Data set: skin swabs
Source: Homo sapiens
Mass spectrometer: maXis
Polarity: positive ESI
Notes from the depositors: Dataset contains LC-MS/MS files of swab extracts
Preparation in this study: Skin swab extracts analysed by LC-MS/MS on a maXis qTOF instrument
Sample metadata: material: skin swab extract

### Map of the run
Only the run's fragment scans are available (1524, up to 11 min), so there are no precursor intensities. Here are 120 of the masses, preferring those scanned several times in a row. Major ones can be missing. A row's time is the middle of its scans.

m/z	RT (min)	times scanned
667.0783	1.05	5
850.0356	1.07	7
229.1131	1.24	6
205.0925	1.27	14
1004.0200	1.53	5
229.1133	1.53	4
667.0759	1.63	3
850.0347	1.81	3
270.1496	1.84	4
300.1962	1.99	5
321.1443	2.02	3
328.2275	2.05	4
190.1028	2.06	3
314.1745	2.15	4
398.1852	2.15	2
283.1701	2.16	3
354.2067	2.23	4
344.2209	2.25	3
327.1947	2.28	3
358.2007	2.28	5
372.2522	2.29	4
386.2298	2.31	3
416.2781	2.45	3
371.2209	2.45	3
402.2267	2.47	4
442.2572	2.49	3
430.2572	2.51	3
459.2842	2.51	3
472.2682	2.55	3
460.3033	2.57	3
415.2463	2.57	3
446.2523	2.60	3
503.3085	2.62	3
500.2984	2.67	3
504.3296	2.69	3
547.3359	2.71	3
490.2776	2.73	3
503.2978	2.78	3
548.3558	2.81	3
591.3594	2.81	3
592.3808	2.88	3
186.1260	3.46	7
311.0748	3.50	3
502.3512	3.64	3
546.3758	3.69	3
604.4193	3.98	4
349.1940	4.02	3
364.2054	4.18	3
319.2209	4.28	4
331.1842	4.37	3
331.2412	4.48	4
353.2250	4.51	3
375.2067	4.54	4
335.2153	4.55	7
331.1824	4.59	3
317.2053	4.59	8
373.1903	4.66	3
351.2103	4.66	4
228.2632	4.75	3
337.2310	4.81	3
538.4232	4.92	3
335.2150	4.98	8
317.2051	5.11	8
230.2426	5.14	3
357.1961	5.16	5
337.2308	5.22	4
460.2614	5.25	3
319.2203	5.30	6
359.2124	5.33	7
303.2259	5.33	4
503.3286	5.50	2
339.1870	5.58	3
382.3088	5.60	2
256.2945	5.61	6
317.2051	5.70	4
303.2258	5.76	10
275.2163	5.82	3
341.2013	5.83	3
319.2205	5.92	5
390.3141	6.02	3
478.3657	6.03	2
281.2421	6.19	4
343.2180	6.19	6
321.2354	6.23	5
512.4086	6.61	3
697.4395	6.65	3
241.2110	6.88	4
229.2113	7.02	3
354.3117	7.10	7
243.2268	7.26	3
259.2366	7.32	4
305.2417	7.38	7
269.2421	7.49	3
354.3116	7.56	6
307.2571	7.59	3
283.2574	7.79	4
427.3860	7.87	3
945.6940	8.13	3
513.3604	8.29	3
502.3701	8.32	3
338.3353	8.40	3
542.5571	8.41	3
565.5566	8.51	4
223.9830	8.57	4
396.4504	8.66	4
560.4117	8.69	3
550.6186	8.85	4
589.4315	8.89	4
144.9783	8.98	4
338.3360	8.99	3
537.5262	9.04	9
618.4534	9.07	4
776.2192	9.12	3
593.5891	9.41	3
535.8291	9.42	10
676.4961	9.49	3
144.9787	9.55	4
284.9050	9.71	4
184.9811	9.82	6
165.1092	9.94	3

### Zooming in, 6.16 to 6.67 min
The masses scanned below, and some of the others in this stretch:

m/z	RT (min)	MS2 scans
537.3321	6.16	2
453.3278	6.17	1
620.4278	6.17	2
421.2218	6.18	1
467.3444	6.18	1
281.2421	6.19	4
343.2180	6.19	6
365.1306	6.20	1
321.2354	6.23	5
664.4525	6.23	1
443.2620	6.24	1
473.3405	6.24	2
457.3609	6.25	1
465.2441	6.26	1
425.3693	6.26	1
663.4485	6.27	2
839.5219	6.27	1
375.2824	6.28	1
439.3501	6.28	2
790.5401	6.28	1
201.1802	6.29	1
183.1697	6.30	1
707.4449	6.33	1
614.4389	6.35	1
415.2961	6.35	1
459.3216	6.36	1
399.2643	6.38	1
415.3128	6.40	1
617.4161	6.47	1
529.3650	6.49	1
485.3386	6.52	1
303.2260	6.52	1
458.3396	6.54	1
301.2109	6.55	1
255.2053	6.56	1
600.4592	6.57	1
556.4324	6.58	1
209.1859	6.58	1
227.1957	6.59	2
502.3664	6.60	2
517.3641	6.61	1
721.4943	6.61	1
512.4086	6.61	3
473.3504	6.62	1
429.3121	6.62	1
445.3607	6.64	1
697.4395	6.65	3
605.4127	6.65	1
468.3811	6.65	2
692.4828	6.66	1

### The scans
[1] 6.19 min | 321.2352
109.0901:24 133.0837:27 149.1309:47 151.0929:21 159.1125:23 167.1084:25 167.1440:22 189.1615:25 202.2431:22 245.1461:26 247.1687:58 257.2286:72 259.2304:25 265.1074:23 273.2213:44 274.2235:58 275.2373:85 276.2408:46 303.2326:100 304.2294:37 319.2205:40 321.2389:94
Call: Tentative composition C20H31O3+. The selected precursor is its M+2 isotope peak.

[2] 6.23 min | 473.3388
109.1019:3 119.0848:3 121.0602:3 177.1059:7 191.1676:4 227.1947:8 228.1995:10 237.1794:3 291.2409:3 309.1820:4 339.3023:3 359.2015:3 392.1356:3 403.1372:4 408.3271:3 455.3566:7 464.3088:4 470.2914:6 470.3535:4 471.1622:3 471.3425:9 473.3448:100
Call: By mass alone: 109.1019 C8H13+.

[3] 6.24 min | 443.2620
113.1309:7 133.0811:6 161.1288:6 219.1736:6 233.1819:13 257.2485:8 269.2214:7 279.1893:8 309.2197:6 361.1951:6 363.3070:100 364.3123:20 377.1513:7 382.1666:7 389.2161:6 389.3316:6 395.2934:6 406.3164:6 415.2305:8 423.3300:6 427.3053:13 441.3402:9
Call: Tentative composition C20H43O8S+. A better scan would help confirm this. (p = 0.70).
Annotated peaks:
  113.1309 = C8H17+
  219.1736 = C15H23O+
  257.2485 = C16H33O2+
  363.3070 = C20H43O5+ (loss of SO3)
  415.2305 = C18H39O8S+ (loss of C2H4)
Structure candidates for C20H42O8S [M+H]+, most likely first:
  0.46 CCCCCCCCCCCCOCCOCCOCCOCCOS(=O)(=O)O
  0.54 not listed

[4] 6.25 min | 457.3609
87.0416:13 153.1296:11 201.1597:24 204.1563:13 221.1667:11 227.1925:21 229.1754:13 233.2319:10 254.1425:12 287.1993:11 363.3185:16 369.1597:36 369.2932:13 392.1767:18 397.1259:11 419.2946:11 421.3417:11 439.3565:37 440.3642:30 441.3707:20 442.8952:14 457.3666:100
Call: Losses from the precursor: 2 H2O to 421.3417.

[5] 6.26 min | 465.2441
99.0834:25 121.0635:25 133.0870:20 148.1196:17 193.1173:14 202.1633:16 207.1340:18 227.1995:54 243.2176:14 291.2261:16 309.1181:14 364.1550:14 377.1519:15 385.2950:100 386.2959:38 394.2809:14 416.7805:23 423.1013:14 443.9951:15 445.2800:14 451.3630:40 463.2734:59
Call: Tentative composition C20H42NaO8S+. A better scan would help confirm this.

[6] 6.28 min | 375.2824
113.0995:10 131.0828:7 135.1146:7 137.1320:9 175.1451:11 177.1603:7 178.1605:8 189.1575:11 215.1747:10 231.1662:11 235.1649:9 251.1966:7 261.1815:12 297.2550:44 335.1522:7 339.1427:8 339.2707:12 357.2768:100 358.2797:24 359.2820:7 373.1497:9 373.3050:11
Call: Tentative formulas, best first: C19H39N2O5+ 0.12.

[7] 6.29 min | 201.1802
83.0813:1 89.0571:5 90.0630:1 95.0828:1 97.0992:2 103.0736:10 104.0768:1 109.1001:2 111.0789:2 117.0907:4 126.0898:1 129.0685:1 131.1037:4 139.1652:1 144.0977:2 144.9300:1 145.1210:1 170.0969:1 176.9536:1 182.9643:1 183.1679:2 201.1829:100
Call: Losses from the precursor: H2O to 183.1679.

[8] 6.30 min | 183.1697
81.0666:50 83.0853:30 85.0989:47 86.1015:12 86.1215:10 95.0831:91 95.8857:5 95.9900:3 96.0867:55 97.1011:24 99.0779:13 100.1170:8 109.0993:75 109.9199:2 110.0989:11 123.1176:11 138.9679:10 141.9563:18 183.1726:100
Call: No annotation.

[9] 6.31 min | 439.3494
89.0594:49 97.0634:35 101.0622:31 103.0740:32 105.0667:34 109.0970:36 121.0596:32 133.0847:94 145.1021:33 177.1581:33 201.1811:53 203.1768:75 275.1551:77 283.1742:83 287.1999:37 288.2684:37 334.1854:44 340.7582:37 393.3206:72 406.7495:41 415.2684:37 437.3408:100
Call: By mass alone: 89.0594 C4H9O2+. Often a marker: 89.0594 (polyethylene glycol unit); isomers are possible.

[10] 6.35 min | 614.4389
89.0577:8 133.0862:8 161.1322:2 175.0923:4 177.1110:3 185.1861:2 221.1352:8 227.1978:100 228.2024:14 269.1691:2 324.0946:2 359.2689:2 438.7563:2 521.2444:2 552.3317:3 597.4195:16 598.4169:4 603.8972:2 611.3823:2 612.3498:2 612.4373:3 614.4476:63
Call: Tentatively CCCCCCCCCCCC(=O)OCCOCCOCCOCCOCCOCCOCCOCCOCCO or a related isomer (C30H60O11, [M+NH4]+). A better scan would help confirm this. (p = 0.63).
Annotated peaks:
  89.0577 = C4H9O2+
  133.0862 = C6H13O3+
  227.1978 = C14H27O2+
  597.4195 = C30H61O11+ (loss of NH3)
  598.4169 = C29H60NO11+ (loss of CH4)
  614.4476 = precursor

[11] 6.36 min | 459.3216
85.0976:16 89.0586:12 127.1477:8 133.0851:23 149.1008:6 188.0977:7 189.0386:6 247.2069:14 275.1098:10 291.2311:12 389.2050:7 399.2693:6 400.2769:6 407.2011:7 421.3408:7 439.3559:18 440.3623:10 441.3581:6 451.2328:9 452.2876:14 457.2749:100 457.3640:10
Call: By mass alone: 127.1477 C9H19+, 89.0586 C4H9O2+.

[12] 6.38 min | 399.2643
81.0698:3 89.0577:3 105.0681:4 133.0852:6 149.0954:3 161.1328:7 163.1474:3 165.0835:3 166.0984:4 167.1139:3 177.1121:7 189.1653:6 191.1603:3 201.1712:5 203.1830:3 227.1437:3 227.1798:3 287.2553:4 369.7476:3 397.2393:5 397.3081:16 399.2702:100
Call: By mass alone: 89.0577 C4H9O2+. Often a marker: 89.0577 (polyethylene glycol unit); isomers are possible.

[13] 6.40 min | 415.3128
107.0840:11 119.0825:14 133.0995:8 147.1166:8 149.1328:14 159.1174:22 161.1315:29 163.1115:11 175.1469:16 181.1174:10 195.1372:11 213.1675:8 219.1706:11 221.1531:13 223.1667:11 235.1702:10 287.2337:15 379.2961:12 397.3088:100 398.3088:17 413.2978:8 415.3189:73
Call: Tentative formulas, best first: C22H43N2O5+ 0.09. By mass alone: 149.1328 C11H17+.

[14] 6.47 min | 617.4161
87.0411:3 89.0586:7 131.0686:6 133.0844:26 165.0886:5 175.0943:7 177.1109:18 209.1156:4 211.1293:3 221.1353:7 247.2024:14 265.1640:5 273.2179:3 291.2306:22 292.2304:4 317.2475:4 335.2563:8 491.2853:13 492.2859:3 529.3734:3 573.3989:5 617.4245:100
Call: By mass alone: 89.0586 C4H9O2+. Often a marker: 89.0586 (polyethylene glycol unit); isomers are possible.

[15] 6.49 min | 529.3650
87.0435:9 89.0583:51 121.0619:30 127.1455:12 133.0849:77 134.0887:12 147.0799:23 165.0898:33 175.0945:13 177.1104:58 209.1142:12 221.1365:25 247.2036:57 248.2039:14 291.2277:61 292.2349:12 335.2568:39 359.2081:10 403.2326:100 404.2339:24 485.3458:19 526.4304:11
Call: By mass alone: 89.0583 C4H9O2+, 87.0435 C4H7O2+. Often a marker: 89.0583 (polyethylene glycol unit); isomers are possible.

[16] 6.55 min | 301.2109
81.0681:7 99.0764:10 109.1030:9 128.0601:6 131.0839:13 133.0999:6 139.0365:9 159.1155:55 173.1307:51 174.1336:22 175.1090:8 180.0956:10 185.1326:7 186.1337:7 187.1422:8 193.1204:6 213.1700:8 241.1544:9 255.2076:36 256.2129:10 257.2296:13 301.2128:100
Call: Tentative formulas, best first: C15H29N2O4+ 0.52. The first would be C15H28N2O4 as [M+H]+. Under C15H29N2O4+: assigned product ions: 255.2076 C14H27N2O2+, 241.1544 C12H21N2O3+, 193.1204 C12H17O2+, 187.1422 C9H19N2O2+, 185.1326 C14H17+, 175.1090 C7H15N2O3+, 173.1307 C13H17+, 159.1155 C12H15+, 133.0999 C10H13+, 131.0839 C10H11+, 81.0681 C6H9+. Losses from the precursor: CH2O2 to 255.2076.

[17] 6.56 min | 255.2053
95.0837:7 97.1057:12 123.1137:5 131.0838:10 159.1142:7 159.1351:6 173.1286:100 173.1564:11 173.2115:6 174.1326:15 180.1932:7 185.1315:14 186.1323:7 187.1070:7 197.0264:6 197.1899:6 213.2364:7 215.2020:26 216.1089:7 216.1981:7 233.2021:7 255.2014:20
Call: Tentative formulas, best first: C14H27N2O2+ 0.22.

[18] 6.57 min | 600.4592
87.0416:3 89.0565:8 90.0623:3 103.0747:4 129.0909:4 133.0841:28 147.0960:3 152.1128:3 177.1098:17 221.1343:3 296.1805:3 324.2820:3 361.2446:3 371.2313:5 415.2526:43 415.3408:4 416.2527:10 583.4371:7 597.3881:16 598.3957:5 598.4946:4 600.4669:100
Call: Losses from the precursor: NH3 to 583.4371.

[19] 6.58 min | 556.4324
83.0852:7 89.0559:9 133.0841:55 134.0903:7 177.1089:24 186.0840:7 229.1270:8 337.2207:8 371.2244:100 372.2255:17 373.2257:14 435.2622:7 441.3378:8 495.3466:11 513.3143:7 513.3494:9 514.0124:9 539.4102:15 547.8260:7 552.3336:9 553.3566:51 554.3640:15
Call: Losses from the precursor: NH3 to 539.4102. By mass alone: 83.0852 C6H11+.

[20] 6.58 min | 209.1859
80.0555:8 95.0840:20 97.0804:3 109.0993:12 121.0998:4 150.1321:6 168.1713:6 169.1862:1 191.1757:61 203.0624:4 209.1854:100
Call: Tentative formulas, best first: C12H26NaO+ 0.10. Losses from the precursor: H2O to 191.1757.

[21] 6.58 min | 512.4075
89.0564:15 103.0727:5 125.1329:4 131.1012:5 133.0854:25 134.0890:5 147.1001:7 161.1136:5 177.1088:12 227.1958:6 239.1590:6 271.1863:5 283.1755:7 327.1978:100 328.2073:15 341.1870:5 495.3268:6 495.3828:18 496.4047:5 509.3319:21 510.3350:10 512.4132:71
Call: Tentative composition C33H54NO3+. (p = 0.83).
Annotated peaks:
  125.1329 = C9H17+
  147.1001 = C7H15O3+
  327.1978 = C21H27O3+
  495.3828 = C33H51O3+ (loss of NH3)
  512.4132 = precursor

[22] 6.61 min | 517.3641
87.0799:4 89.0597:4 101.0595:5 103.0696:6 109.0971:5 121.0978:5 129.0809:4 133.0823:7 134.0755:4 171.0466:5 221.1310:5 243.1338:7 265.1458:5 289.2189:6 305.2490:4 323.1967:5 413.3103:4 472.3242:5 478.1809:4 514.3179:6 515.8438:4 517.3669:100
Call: Tentative composition C26H54NaO8+. This ion alone may not settle the call.

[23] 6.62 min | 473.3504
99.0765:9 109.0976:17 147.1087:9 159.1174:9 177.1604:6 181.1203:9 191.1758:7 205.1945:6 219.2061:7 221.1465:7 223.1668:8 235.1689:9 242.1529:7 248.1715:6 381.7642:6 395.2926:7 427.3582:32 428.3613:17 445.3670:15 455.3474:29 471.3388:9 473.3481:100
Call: Tentative composition C24H50NaO7+. This ion alone may not settle the call.

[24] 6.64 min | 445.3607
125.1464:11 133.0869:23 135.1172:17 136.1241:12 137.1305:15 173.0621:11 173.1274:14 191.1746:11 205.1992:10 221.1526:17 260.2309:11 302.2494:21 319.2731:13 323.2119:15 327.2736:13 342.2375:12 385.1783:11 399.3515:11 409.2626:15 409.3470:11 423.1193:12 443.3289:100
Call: Losses from the precursor: CH2O2 to 399.3515. By mass alone: 135.1172 C10H15+.

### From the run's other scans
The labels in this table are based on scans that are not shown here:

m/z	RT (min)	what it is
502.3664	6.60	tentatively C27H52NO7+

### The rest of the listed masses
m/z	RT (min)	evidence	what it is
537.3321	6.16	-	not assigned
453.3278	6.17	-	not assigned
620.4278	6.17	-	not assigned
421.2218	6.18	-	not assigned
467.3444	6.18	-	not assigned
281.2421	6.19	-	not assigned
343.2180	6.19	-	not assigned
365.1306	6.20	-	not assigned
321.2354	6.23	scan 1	perhaps an isotope peak of C20H31O3+
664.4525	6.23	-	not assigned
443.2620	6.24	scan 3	tentatively C20H43O8S+
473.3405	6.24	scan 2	not assigned
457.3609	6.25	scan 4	not assigned
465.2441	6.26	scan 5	tentatively C20H42NaO8S+
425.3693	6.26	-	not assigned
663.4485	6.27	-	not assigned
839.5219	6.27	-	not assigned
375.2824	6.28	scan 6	not assigned
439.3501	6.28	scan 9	not assigned
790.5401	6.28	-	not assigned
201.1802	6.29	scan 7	not assigned
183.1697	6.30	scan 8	not assigned
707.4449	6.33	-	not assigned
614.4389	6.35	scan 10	tentatively CCCCCCCCCCCC(=O)OCCOCCOCCOCCOCCOCCOCCOCCOCCO or an isomer, C30H60O11 [M+NH4]+, usually a lab contaminant
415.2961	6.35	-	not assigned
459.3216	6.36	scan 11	not assigned
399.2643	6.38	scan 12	not assigned
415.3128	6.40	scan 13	not assigned
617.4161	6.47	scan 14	not assigned
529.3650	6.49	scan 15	not assigned
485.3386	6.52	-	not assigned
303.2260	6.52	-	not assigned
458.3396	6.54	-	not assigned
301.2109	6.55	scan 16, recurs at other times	not assigned (perhaps background, or a peak's tail)
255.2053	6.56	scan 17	not assigned
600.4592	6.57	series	probably a PEG-type polymer or detergent, one of a series with steps of C2H4O
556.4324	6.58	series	probably a PEG-type polymer or detergent, one of a series with steps of C2H4O
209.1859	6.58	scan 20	not assigned
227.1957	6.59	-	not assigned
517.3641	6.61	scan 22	tentatively C26H54NaO8+
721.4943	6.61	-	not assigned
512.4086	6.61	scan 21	tentatively C33H54NO3+, in a PEG-type series, so probably a contaminant
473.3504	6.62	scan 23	tentatively C24H50NaO7+
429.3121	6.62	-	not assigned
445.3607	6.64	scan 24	not assigned
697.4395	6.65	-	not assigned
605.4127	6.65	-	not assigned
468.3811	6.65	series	probably a PEG-type polymer or detergent, one of a series with steps of C2H4O
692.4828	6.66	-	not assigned